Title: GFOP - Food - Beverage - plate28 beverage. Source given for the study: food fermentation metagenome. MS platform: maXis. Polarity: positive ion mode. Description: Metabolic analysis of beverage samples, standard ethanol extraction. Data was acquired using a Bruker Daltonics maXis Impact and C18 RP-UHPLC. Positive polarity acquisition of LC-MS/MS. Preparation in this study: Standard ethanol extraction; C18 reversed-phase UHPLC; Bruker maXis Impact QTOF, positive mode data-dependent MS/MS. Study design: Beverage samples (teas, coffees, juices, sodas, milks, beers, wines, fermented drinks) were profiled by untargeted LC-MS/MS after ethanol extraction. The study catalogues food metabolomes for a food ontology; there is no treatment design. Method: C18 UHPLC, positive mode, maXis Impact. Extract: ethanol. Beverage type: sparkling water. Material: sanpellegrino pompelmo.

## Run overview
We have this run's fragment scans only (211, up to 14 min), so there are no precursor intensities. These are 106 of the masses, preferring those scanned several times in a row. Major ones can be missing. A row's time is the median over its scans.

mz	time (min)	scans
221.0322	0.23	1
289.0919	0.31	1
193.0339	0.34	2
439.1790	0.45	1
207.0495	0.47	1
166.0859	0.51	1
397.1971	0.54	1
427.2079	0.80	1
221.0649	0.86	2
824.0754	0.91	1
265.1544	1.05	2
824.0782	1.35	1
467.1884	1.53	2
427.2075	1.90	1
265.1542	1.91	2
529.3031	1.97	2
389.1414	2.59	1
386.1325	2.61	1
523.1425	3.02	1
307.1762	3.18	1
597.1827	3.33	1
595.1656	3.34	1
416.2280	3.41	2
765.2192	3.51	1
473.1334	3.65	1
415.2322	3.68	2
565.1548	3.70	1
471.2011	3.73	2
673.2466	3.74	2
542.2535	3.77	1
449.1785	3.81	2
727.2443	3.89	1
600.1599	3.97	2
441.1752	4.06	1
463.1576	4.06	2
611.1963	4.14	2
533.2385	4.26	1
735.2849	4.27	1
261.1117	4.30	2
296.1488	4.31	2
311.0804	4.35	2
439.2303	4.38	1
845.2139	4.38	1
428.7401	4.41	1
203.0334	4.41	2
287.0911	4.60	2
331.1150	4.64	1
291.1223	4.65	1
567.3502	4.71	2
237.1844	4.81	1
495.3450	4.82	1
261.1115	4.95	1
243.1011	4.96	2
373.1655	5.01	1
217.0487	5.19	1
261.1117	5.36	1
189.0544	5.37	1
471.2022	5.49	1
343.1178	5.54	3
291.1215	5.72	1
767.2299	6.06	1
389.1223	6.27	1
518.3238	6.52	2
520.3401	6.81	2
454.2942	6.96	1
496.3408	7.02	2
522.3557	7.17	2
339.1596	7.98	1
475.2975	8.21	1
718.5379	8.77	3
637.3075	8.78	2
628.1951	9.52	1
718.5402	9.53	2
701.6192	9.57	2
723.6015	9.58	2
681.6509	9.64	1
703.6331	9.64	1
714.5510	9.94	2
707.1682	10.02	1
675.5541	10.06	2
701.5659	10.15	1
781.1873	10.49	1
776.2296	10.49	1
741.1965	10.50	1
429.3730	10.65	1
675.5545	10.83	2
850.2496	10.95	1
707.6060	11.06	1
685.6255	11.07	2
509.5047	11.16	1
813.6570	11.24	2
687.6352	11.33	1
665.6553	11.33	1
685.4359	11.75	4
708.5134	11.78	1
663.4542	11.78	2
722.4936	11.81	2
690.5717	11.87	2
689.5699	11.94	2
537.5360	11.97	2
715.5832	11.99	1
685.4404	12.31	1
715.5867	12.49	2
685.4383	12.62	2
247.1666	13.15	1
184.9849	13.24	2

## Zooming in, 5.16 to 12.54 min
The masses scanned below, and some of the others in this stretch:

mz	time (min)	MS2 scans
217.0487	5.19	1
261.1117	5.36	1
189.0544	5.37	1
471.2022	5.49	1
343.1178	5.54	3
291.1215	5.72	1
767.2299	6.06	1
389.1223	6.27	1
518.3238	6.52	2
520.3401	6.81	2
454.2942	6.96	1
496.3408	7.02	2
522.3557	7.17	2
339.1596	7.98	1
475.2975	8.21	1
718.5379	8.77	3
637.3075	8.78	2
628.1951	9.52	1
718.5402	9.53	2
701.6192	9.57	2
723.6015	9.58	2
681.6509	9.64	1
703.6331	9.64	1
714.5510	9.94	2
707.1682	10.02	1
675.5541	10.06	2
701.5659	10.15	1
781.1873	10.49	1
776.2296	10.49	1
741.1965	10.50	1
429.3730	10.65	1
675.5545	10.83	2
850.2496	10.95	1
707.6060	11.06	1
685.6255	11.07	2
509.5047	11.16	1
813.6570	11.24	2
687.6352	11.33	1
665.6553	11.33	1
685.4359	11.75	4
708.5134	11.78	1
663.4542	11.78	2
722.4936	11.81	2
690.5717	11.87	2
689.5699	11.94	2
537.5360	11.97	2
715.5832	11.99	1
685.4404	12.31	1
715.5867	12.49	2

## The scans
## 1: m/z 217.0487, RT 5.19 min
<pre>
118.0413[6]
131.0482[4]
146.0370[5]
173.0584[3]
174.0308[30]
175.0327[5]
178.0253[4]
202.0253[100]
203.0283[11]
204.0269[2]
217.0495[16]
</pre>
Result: C12H8O4, seen as [M+H]+. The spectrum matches Bergapten, COc1c2ccoc2cc2oc(=O)ccc12 (MSI level 2). Alternative with the same formula: Isobergaptene (COc1cc2occc2c2oc(=O)ccc12).
Peak formulas, by exact mass: 217.0495 C12H9O4+ (precursor); 202.0253 C11H6O4+•; 174.0308 C10H6O3+•; 173.0584 C11H9O2+ (loss of CO2); 131.0482 C9H7O+ (loss of C3H2O3)

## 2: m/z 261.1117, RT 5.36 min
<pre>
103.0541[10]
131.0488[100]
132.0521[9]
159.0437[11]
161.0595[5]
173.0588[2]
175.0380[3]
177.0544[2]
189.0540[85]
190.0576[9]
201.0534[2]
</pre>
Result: Likely formula C15H16O4 ([M+H]+, ion C15H17O4+). Estimated probability 0.74.
Peak formulas, by exact mass: 189.0540 C11H9O3+ (loss of C4H8O); 161.0595 C10H9O2+; 159.0437 C10H7O2+; 131.0488 C9H7O+; 103.0541 C8H7+
Ranked candidates: Meranzin, COc1ccc2ccc(=O)oc2c1CC(O)C(C)(C)O as [M+H-H2O]+ 13%; Isomeranzin, COc1ccc2ccc(=O)oc2c1CC(=O)C(C)C as [M+H]+ 9%; Meranzin, COc1ccc2ccc(=O)oc2c1CC1OC1(C)C as [M+H]+ 8%; something else 70%

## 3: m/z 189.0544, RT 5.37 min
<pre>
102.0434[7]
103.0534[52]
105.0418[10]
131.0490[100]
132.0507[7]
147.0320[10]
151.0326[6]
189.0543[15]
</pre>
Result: Composition C11H9O3+; not identified further. Estimated probability 0.99.
Peak formulas, by exact mass: 189.0543 C11H9O3+ (precursor); 131.0490 C9H7O+ (loss of C2H2O2); 103.0534 C8H7+ (loss of C3H2O3)
Ranked candidates for C11H10O4 [M+H-H2O]+: 8-(hydroxymethyl)-7-methoxy-2H-chromen-2-one, COc1ccc2ccc(=O)oc2c1CO 11%; something else 89%

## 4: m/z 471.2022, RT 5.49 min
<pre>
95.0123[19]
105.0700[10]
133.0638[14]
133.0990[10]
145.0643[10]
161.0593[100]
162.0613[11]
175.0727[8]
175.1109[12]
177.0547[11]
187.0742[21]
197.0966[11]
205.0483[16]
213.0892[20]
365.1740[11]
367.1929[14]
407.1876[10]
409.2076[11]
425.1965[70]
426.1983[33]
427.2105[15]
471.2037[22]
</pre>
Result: Limonin, CC1(C)OC2CC(=O)OCC23C1CC(=O)C1(C)C3CCC2(C)C(c3ccoc3)OC(=O)C3OC321 or a close isomer (C26H30O8, [M+H]+). Estimated probability 0.97.
Peak formulas, by exact mass: 471.2037 C26H31O8+ (precursor); 427.2105 C25H31O6+ (loss of CO2); 425.1965 C25H29O6+ (loss of CH2O2); 365.1740 C23H25O4+; 213.0892 C14H13O2+; 205.0483 C11H9O4+; 197.0966 C14H13O+; 187.0742 C12H11O2+; 177.0547 C10H9O3+; 175.1109 C12H15O+; 161.0593 C10H9O2+; 145.0643 C10H9O+; 133.0638 C9H9O+; 105.0700 C8H9+; 95.0123 C5H3O2+
Ranked candidates for C26H30O8 [M+H]+: Limonin, CC1(C)OC2CC(=O)OCC23C1CC(=O)C1(C)C3CCC2(C)C(c3ccoc3)OC(=O)C3OC321 42%; something else 58%

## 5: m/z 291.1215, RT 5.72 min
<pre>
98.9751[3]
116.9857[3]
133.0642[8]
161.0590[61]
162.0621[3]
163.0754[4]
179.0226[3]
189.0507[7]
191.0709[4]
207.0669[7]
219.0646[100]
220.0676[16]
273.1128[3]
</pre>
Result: Likely formula C16H18O5 ([M+H]+, ion C16H19O5+). Estimated probability 0.84. Class: Coumarins and derivatives.
Peak formulas, by exact mass: 219.0646 C12H11O4+ (loss of C4H8O); 161.0590 C10H9O2+; 133.0642 C9H9O+
Ranked candidates: Isosibiricin, COc1cc(OC)c2ccc(=O)oc2c1CC(=O)C(C)C as [M+H]+ 10%; Sibiricin, COc1cc(OC)c2ccc(=O)oc2c1CC1OC1(C)C as [M+H]+ 4%; Isomexoticin, COc1cc(OC)c2ccc(=O)oc2c1CC(O)C(C)(C)O as [M+H-H2O]+ 3%; something else 83%

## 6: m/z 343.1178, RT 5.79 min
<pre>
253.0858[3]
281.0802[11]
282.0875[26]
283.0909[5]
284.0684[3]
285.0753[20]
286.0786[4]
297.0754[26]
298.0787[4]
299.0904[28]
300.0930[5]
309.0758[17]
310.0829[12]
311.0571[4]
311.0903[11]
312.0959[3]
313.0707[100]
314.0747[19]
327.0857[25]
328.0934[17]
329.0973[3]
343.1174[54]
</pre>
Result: Putatively Scutellarein tetramethyl ether (C19H18O6, [M+H]+): c12cc(OC)c(OC)c(OC)c1c(=O)cc(-c1ccc(OC)cc1)o2. Class: Phenylpropanoids and polyketides > Flavonoids.
Peak formulas, by exact mass: 343.1174 C19H19O6+ (precursor); 328.0934 C18H16O6+•; 327.0857 C18H15O6+ (loss of CH4); 313.0707 C17H13O6+ (loss of C2H6); 311.0903 C18H15O5+ (loss of CH4O); 310.0829 C18H14O5+•; 309.0758 C18H13O5+; 299.0904 C17H15O5+ (loss of C2H4O); 297.0754 C17H13O5+ (loss of C2H6O); 285.0753 C16H13O5+ (loss of C3H6O); 282.0875 C17H14O4+•; 281.0802 C17H13O4+ (loss of C2H6O2); 253.0858 C16H13O3+ (loss of C3H6O3)

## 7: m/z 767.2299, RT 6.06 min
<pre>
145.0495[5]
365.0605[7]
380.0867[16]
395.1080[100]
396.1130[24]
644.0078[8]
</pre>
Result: Composition C40H40NaO14+; not identified further. Estimated probability 1.00. Class: Flavonoids.
Peak formulas, by exact mass: 395.1080 C20H20NaO7+; 145.0495 C6H9O4+

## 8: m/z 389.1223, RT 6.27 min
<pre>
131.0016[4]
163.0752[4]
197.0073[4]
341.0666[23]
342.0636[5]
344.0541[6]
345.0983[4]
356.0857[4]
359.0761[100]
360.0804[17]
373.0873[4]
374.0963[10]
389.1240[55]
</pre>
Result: [M+H]+, C20H20O8, COc1ccc(-c2cc(=O)c3c(O)c(OC)c(OC)c(OC)c3o2)cc1OC, 5-Demethylnobiletin [level 2]. Compound class: Phenylpropanoids and polyketides / Flavonoids.
Peak formulas, by exact mass: 389.1240 C20H21O8+ (precursor); 374.0963 C19H18O8+•; 359.0761 C18H15O8+ (loss of C2H6); 341.0666 C18H13O7+; 197.0073 C8H5O6+; 163.0752 C10H11O2+

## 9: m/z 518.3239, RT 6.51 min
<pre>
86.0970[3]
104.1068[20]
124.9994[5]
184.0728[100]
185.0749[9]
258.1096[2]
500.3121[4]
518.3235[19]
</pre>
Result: Lipid: LPC 18:3 (C26H48NO7P, [M+H]+).
Peak formulas, by exact mass: 518.3235 C26H49NO7P+ (precursor); 184.0728 C5H15NO4P+; 124.9994 C2H6O4P+; 104.1068 C5H14NO+

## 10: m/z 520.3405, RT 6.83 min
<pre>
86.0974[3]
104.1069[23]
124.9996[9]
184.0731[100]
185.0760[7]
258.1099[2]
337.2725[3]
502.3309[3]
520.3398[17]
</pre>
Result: Fragments are those of a lysophosphatidylcholine. Mass fits LPC 18:2, C26H50NO7P, as [M+H]+.
Peak formulas, by exact mass: 520.3398 C26H51NO7P+ (precursor); 184.0731 C5H15NO4P+; 124.9996 C2H6O4P+; 104.1069 C5H14NO+

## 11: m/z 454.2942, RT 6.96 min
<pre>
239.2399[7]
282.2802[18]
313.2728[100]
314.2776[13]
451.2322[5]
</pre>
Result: [M+H]+ of LPE 16:0, C21H44NO7P (rule-based lipid annotation).
Peak formulas, by exact mass: 313.2728 C19H37O3+

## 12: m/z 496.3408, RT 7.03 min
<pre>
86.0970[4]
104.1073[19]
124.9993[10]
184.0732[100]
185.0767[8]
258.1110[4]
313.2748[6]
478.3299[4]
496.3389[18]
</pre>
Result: Lipid: LPC 16:0 (C24H50NO7P, [M+H]+).
Peak formulas, by exact mass: 496.3389 C24H51NO7P+ (precursor); 478.3299 C24H49NO6P+ (loss of H2O); 184.0732 C5H15NO4P+; 124.9993 C2H6O4P+; 104.1073 C5H14NO+; 86.0970 C5H12N+

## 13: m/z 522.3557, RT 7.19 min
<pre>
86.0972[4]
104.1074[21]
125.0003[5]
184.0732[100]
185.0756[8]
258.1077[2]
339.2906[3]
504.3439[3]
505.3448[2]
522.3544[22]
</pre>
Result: LPC 18:1, C26H52NO7P, [M+H]+; lysophosphatidylcholine by its class-specific fragments. Double-bond position and branching are not determined.
Peak formulas, by exact mass: 522.3544 C26H53NO7P+ (precursor); 184.0732 C5H15NO4P+; 125.0003 C2H6O4P+; 104.1074 C5H14NO+

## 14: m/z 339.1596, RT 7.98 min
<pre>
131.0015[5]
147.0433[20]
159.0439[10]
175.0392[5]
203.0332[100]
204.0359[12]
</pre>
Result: Likely Bergamottin, CC(C)=CCCC(C)=CCOc1c2ccoc2cc2oc(=O)ccc12 (C21H22O4, [M+H]+). Estimated probability 0.72.
Peak formulas, by exact mass: 203.0332 C11H7O4+ (piece *Oc1c2ccoc2cc2oc(=O)ccc12); 175.0392 C10H7O3+; 159.0439 C10H7O2+; 147.0433 C9H7O2+
Ranked candidates for C21H22O4 [M+H]+: Bergamottin, CC(C)=CCCC(C)=CCOc1c2ccoc2cc2oc(=O)ccc12 72%; something else 28%

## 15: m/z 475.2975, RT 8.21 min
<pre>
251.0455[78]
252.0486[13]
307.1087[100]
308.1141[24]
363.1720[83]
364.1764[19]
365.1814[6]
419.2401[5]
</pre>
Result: Likely formula C28H43O4P ([M+H]+, ion C28H44O4P+). Estimated probability 0.90. Class: Organic phosphoric acids and derivatives.
Peak formulas, by exact mass: 363.1720 C20H28O4P+; 307.1087 C16H20O4P+; 251.0455 C12H12O4P+

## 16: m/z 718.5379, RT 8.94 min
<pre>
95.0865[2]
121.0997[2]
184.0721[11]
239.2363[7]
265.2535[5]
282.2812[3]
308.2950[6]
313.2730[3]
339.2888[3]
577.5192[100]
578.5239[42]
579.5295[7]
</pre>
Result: Composition C39H77NO8P+; not identified further. Estimated probability 1.00. Class: Glycerophospholipids.
Peak formulas, by exact mass: 577.5192 C37H69O4+; 308.2950 C20H38NO+; 239.2363 C16H31O+; 184.0721 C5H15NO4P+

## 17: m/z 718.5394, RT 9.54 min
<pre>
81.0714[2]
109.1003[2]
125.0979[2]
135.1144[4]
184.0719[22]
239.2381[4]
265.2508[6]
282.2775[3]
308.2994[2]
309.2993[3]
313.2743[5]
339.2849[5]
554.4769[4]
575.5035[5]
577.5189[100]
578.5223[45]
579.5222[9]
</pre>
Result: Composition C39H77NO8P+; not identified further. Estimated probability 1.00. Class: Glycerophospholipids.
Peak formulas, by exact mass: 577.5189 C37H69O4+; 575.5035 C37H67O4+; 554.4769 C33H64NO5+; 313.2743 C19H37O3+; 265.2508 C18H33O+; 184.0719 C5H15NO4P+

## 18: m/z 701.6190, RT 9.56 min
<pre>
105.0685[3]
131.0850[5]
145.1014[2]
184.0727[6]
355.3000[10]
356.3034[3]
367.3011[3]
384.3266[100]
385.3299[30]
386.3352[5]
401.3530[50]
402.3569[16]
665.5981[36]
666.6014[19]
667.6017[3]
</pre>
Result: Tentative composition C44H81N2O4+. Estimated probability 0.67.
Peak formulas, by exact mass: 666.6014 C44H78N2O2+•; 665.5981 C44H77N2O2+ (loss of 2 H2O); 401.3530 C26H45N2O+; 384.3266 C26H42NO+; 355.3000 C25H39O+; 131.0850 C10H11+
Ranked candidates for C44H80N2O4 [M+H]+: CCCCCCC(O)CCCCCCCCCCC(=O)NCc1cccc(CNC(=O)CCCCCCCCCCC(O)CCCCCC)c1 28%; CCCCCCC(O)CCCCCCCCCCC(=O)NCc1ccc(CNC(=O)CCCCCCCCCCC(O)CCCCCC)cc1 17%; CCCCCCCC(O)CCCCCCCCCC(=O)NCc1cccc(CNC(=O)CCCCCCCCCC(O)CCCCCCC)c1 3%; something else 52%

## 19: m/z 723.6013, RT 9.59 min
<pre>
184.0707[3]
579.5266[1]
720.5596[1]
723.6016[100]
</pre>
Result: Tentative composition C39H84N2O7P+.

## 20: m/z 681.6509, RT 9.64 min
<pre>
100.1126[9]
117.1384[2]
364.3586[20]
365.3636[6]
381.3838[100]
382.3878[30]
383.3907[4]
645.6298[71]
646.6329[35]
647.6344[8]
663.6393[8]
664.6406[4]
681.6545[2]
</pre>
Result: Tentatively CCCCCCC(O)CCCCCCCCCCC(=O)NCCCCCCNC(=O)CCCCCCCCCCC(O)CCCCCC or a related isomer (C42H84N2O4, [M+H]+). Estimated probability 0.51.
Peak formulas, by exact mass: 681.6545 C42H85N2O4+ (precursor); 663.6393 C42H83N2O3+ (loss of H2O); 645.6298 C42H81N2O2+ (loss of 2 H2O); 381.3838 C24H49N2O+; 100.1126 C6H14N+

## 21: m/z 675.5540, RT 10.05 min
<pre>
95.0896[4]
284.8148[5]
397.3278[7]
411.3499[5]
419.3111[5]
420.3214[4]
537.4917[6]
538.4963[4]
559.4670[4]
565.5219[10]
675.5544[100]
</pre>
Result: Tentative composition C40H76NaO6+.

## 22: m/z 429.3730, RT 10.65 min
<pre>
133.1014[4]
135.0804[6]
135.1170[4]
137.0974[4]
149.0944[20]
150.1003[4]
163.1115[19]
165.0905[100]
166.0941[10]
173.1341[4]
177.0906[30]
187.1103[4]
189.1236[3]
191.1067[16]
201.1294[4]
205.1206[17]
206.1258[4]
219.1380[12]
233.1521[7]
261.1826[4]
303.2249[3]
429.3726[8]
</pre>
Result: Composition C29H49O2+; not identified further. Estimated probability 0.99. Class: Prenol lipids.
Peak formulas, by exact mass: 429.3726 C29H49O2+ (precursor); 261.1826 C17H25O2+; 233.1521 C15H21O2+; 219.1380 C14H19O2+; 205.1206 C13H17O2+; 191.1067 C12H15O2+; 177.0906 C11H13O2+; 165.0905 C10H13O2+; 163.1115 C11H15O+; 135.1170 C10H15+; 135.0804 C9H11O+
Ranked candidates: Cc1c(C)c2c(c(C)c1O)C=CC(C)(CCCC(C)CCCC(C)CCCC(C)C)O2 as [M+H]+ 12%; Tocopherylquinone, CC1=C(C)C(=O)C(CCC(C)(O)CCCC(C)CCCC(C)CCCC(C)C)=C(C)C1=O as [M+H-H2O]+ 9%; Cc1c(C)c2c(c(C)c1O)CCC(C)(CCCC(C)CCCC(C)CCCC(C)(C)O)O2 as [M+H-H2O]+ 4%; 13-hydroxy-alpha-tocopherol, Cc1c(C)c2c(c(C)c1O)CCC(C)(CCCC(C)CCCC(C)CCCC(C)CO)O2 as [M+H-H2O]+ 3%; something else 72%

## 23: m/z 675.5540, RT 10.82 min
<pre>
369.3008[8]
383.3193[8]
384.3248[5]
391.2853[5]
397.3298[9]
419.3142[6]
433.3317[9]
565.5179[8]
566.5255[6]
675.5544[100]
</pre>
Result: Likely formula C40H76O6 ([M+Na]+, ion C40H76NaO6+). Estimated probability 0.86. Class: Glycerolipids.
Peak formulas, by exact mass: 675.5544 C40H76NaO6+ (precursor); 419.3142 C24H44NaO4+; 369.3008 C22H41O4+

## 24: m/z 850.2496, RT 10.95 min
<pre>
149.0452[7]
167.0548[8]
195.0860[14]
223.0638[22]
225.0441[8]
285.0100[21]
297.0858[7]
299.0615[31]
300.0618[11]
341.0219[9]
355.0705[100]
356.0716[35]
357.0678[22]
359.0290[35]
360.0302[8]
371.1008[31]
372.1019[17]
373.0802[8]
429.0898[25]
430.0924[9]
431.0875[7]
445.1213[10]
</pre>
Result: Reads as siloxane background ion. Estimated probability 0.95.

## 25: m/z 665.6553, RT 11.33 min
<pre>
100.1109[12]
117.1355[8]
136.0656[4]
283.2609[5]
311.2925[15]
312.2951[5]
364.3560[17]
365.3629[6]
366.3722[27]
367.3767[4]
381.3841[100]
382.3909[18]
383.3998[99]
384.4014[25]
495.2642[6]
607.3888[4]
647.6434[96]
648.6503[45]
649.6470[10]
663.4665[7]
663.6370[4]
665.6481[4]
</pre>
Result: Likely formula C42H84N2O3 ([M+H]+, ion C42H85N2O3+). Estimated probability 0.99. Class: Fatty Acyls.
Peak formulas, by exact mass: 665.6481 C42H85N2O3+ (precursor); 647.6434 C42H83N2O2+ (loss of H2O); 383.3998 C24H51N2O+; 381.3841 C24H49N2O+; 366.3722 C24H48NO+; 364.3560 C24H46NO+; 311.2925 C20H39O2+; 283.2609 C18H35O2+; 100.1109 C6H14N+
Ranked candidates for C42H84N2O3 [M+H]+: CCCCCCCCCCCCCCCCCC(=O)NCCCCCCNC(=O)CCCCCCCCCCC(O)CCCCCC (in silico) 19%; something else 81%

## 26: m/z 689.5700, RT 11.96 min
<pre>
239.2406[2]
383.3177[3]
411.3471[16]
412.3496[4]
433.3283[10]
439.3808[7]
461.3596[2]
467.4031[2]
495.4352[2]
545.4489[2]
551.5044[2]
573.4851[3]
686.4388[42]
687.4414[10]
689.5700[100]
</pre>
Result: Composition C41H78NaO6+; not identified further.

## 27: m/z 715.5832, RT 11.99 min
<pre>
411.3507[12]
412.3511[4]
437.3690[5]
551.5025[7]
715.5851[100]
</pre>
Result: Tentative composition C43H80NaO6+. This scan alone may not settle the call.

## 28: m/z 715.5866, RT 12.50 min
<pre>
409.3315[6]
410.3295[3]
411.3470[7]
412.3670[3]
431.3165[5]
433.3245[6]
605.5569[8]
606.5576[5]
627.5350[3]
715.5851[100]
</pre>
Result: Composition C43H80NaO6+; not identified further. Estimated probability 0.99. Class: Glycerolipids.
Peak formulas, by exact mass: 715.5851 C43H80NaO6+ (precursor); 627.5350 C41H71O4+; 411.3470 C25H47O4+; 409.3315 C25H45O4+

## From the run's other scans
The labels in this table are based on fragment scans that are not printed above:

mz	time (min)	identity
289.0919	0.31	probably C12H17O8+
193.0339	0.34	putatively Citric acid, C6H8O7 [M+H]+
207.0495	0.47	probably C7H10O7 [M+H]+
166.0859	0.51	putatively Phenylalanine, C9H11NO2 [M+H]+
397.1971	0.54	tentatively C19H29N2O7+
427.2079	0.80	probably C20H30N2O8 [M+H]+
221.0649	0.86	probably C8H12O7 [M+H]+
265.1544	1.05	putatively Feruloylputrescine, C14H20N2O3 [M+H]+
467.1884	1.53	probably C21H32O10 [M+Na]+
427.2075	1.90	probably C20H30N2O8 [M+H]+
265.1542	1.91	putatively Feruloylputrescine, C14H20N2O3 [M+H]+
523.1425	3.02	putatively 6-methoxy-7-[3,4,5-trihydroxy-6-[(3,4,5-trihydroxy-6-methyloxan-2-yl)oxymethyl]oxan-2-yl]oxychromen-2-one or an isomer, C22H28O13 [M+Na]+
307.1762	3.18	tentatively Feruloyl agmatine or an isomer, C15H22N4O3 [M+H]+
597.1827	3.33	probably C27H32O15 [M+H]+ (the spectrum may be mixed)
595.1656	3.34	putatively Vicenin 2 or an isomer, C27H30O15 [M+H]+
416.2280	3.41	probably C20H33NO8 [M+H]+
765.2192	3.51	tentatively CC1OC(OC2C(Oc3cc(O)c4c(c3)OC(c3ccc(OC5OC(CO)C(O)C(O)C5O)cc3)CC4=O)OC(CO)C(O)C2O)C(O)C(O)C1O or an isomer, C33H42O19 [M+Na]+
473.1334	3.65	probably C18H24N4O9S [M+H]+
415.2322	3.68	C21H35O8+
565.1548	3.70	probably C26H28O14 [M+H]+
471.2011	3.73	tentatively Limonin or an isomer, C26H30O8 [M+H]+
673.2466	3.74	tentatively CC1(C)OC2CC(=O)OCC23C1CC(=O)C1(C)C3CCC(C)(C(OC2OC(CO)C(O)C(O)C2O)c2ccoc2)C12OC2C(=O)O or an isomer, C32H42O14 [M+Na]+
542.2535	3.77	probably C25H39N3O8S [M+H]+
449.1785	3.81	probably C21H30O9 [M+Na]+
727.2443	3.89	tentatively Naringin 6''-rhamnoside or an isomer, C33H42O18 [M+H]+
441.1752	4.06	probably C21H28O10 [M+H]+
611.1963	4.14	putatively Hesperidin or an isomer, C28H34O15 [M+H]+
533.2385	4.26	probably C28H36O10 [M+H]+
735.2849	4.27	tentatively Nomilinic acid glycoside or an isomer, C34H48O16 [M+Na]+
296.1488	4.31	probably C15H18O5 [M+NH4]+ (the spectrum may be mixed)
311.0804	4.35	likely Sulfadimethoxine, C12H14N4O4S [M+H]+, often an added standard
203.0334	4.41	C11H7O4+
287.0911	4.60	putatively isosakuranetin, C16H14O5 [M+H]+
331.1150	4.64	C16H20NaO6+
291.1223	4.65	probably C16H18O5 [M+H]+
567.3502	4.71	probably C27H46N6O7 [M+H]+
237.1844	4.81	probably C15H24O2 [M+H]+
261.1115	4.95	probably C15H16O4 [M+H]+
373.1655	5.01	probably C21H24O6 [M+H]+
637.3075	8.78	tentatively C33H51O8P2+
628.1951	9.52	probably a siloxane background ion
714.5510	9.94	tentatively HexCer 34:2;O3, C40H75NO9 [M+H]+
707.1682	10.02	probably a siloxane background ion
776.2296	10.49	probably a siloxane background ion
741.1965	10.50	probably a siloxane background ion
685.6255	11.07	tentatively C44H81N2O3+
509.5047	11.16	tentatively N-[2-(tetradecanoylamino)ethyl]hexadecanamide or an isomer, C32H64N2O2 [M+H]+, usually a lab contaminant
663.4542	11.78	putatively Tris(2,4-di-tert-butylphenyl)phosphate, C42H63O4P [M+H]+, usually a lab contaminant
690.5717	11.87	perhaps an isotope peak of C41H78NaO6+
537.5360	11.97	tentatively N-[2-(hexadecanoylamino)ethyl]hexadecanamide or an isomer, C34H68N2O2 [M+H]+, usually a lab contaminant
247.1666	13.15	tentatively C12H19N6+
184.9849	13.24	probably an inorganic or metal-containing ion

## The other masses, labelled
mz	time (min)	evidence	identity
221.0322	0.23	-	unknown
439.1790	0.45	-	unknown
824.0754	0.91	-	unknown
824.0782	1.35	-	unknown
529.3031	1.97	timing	probably [2M+H]+ of the molecule that gives 265.1542 (putatively Feruloylputrescine)
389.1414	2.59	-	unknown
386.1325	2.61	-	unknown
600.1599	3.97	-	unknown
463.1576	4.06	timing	probably [M+Na]+ of the molecule that gives 441.1752 (C21H28O10)
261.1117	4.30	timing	probably [M+H-H2O]+ of the molecule that gives 296.1488 (C15H18O5)
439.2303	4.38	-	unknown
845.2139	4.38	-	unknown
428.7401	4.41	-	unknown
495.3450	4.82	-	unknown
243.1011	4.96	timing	probably [M+H-H2O]+ of the molecule that gives 261.1115 (C15H16O4)
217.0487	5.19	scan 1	putatively Bergapten or an isomer, C12H8O4 [M+H]+
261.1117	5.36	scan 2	probably C15H16O4 [M+H]+
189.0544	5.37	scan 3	C11H9O3+
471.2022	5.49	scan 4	Limonin or an isomer, C26H30O8 [M+H]+
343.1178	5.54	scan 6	putatively Scutellarein tetramethyl ether, C19H18O6 [M+H]+
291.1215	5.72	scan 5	probably C16H18O5 [M+H]+
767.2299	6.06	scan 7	C40H40NaO14+
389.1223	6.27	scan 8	putatively 5-Demethylnobiletin, C20H20O8 [M+H]+
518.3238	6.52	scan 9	LPC 18:3, C26H48NO7P [M+H]+
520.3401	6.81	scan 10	LPC 18:2, C26H50NO7P [M+H]+
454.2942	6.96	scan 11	LPE 16:0, C21H44NO7P [M+H]+
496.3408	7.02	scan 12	LPC 16:0, C24H50NO7P [M+H]+
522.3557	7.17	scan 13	LPC 18:1, C26H52NO7P [M+H]+
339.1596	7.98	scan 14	likely Bergamottin, C21H22O4 [M+H]+
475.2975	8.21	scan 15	probably C28H43O4P [M+H]+
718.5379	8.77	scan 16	C39H77NO8P+
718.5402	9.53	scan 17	C39H77NO8P+
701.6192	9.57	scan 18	tentatively C44H81N2O4+
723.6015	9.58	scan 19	tentatively C39H84N2O7P+
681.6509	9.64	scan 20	tentatively CCCCCCC(O)CCCCCCCCCCC(=O)NCCCCCCNC(=O)CCCCCCCCCCC(O)CCCCCC or an isomer, C42H84N2O4 [M+H]+, usually a lab contaminant
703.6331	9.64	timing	probably [M+Na]+ of the molecule that gives 681.6509 (C42H84N2O4), usually a lab contaminant
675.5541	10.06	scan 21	tentatively C40H76NaO6+
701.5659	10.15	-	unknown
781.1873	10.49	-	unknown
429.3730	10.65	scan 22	C29H49O2+
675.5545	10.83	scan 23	probably C40H76O6 [M+Na]+
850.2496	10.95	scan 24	probably a siloxane background ion
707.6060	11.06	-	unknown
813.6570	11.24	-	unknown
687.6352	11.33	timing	probably [M+Na]+ of the molecule that gives 665.6553 (C42H84N2O3)
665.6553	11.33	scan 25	probably C42H84N2O3 [M+H]+
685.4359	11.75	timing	probably [M+Na]+ of the molecule that gives 663.4542 (putatively Tris(2,4-di-tert-butylphenyl)phosphate), usually a lab contaminant
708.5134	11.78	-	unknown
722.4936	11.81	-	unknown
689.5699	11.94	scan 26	probably C41H78NaO6+
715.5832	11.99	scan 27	tentatively C43H80NaO6+
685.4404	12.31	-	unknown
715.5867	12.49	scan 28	C43H80NaO6+
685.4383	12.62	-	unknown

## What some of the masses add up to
- At 1.91 min, 2 masses probably come from one molecule, putatively Feruloylputrescine (C14H20N2O3): 265.1542 [M+H]+ and 529.3031 [2M+H]+.
- At 4.06 min, 2 masses probably come from one molecule, C21H28O10: 441.1752 [M+H]+ and 463.1576 [M+Na]+.
- At 4.31 min, 2 masses probably come from one molecule, C15H18O5: 296.1488 [M+NH4]+ and 261.1117 [M+H-H2O]+.
- At 4.95 min, 2 masses probably come from one molecule, C15H16O4: 261.1115 [M+H]+ and 243.1011 [M+H-H2O]+.
- At 9.64 min, 2 masses probably come from one molecule, tentatively CCCCCCC(O)CCCCCCCCCCC(=O)NCCCCCCNC(=O)CCCCCCCCCCC(O)CCCCCC or an isomer (C42H84N2O4), usually a lab contaminant: 681.6509 [M+H]+ and 703.6331 [M+Na]+.
- At 11.33 min, 2 masses probably come from one molecule, C42H84N2O3: 665.6553 [M+H]+ and 687.6352 [M+Na]+.
- At 11.78 min, 2 masses probably come from one molecule, putatively Tris(2,4-di-tert-butylphenyl)phosphate (C42H63O4P), usually a lab contaminant: 663.4542 [M+H]+ and 685.4359 [M+Na]+.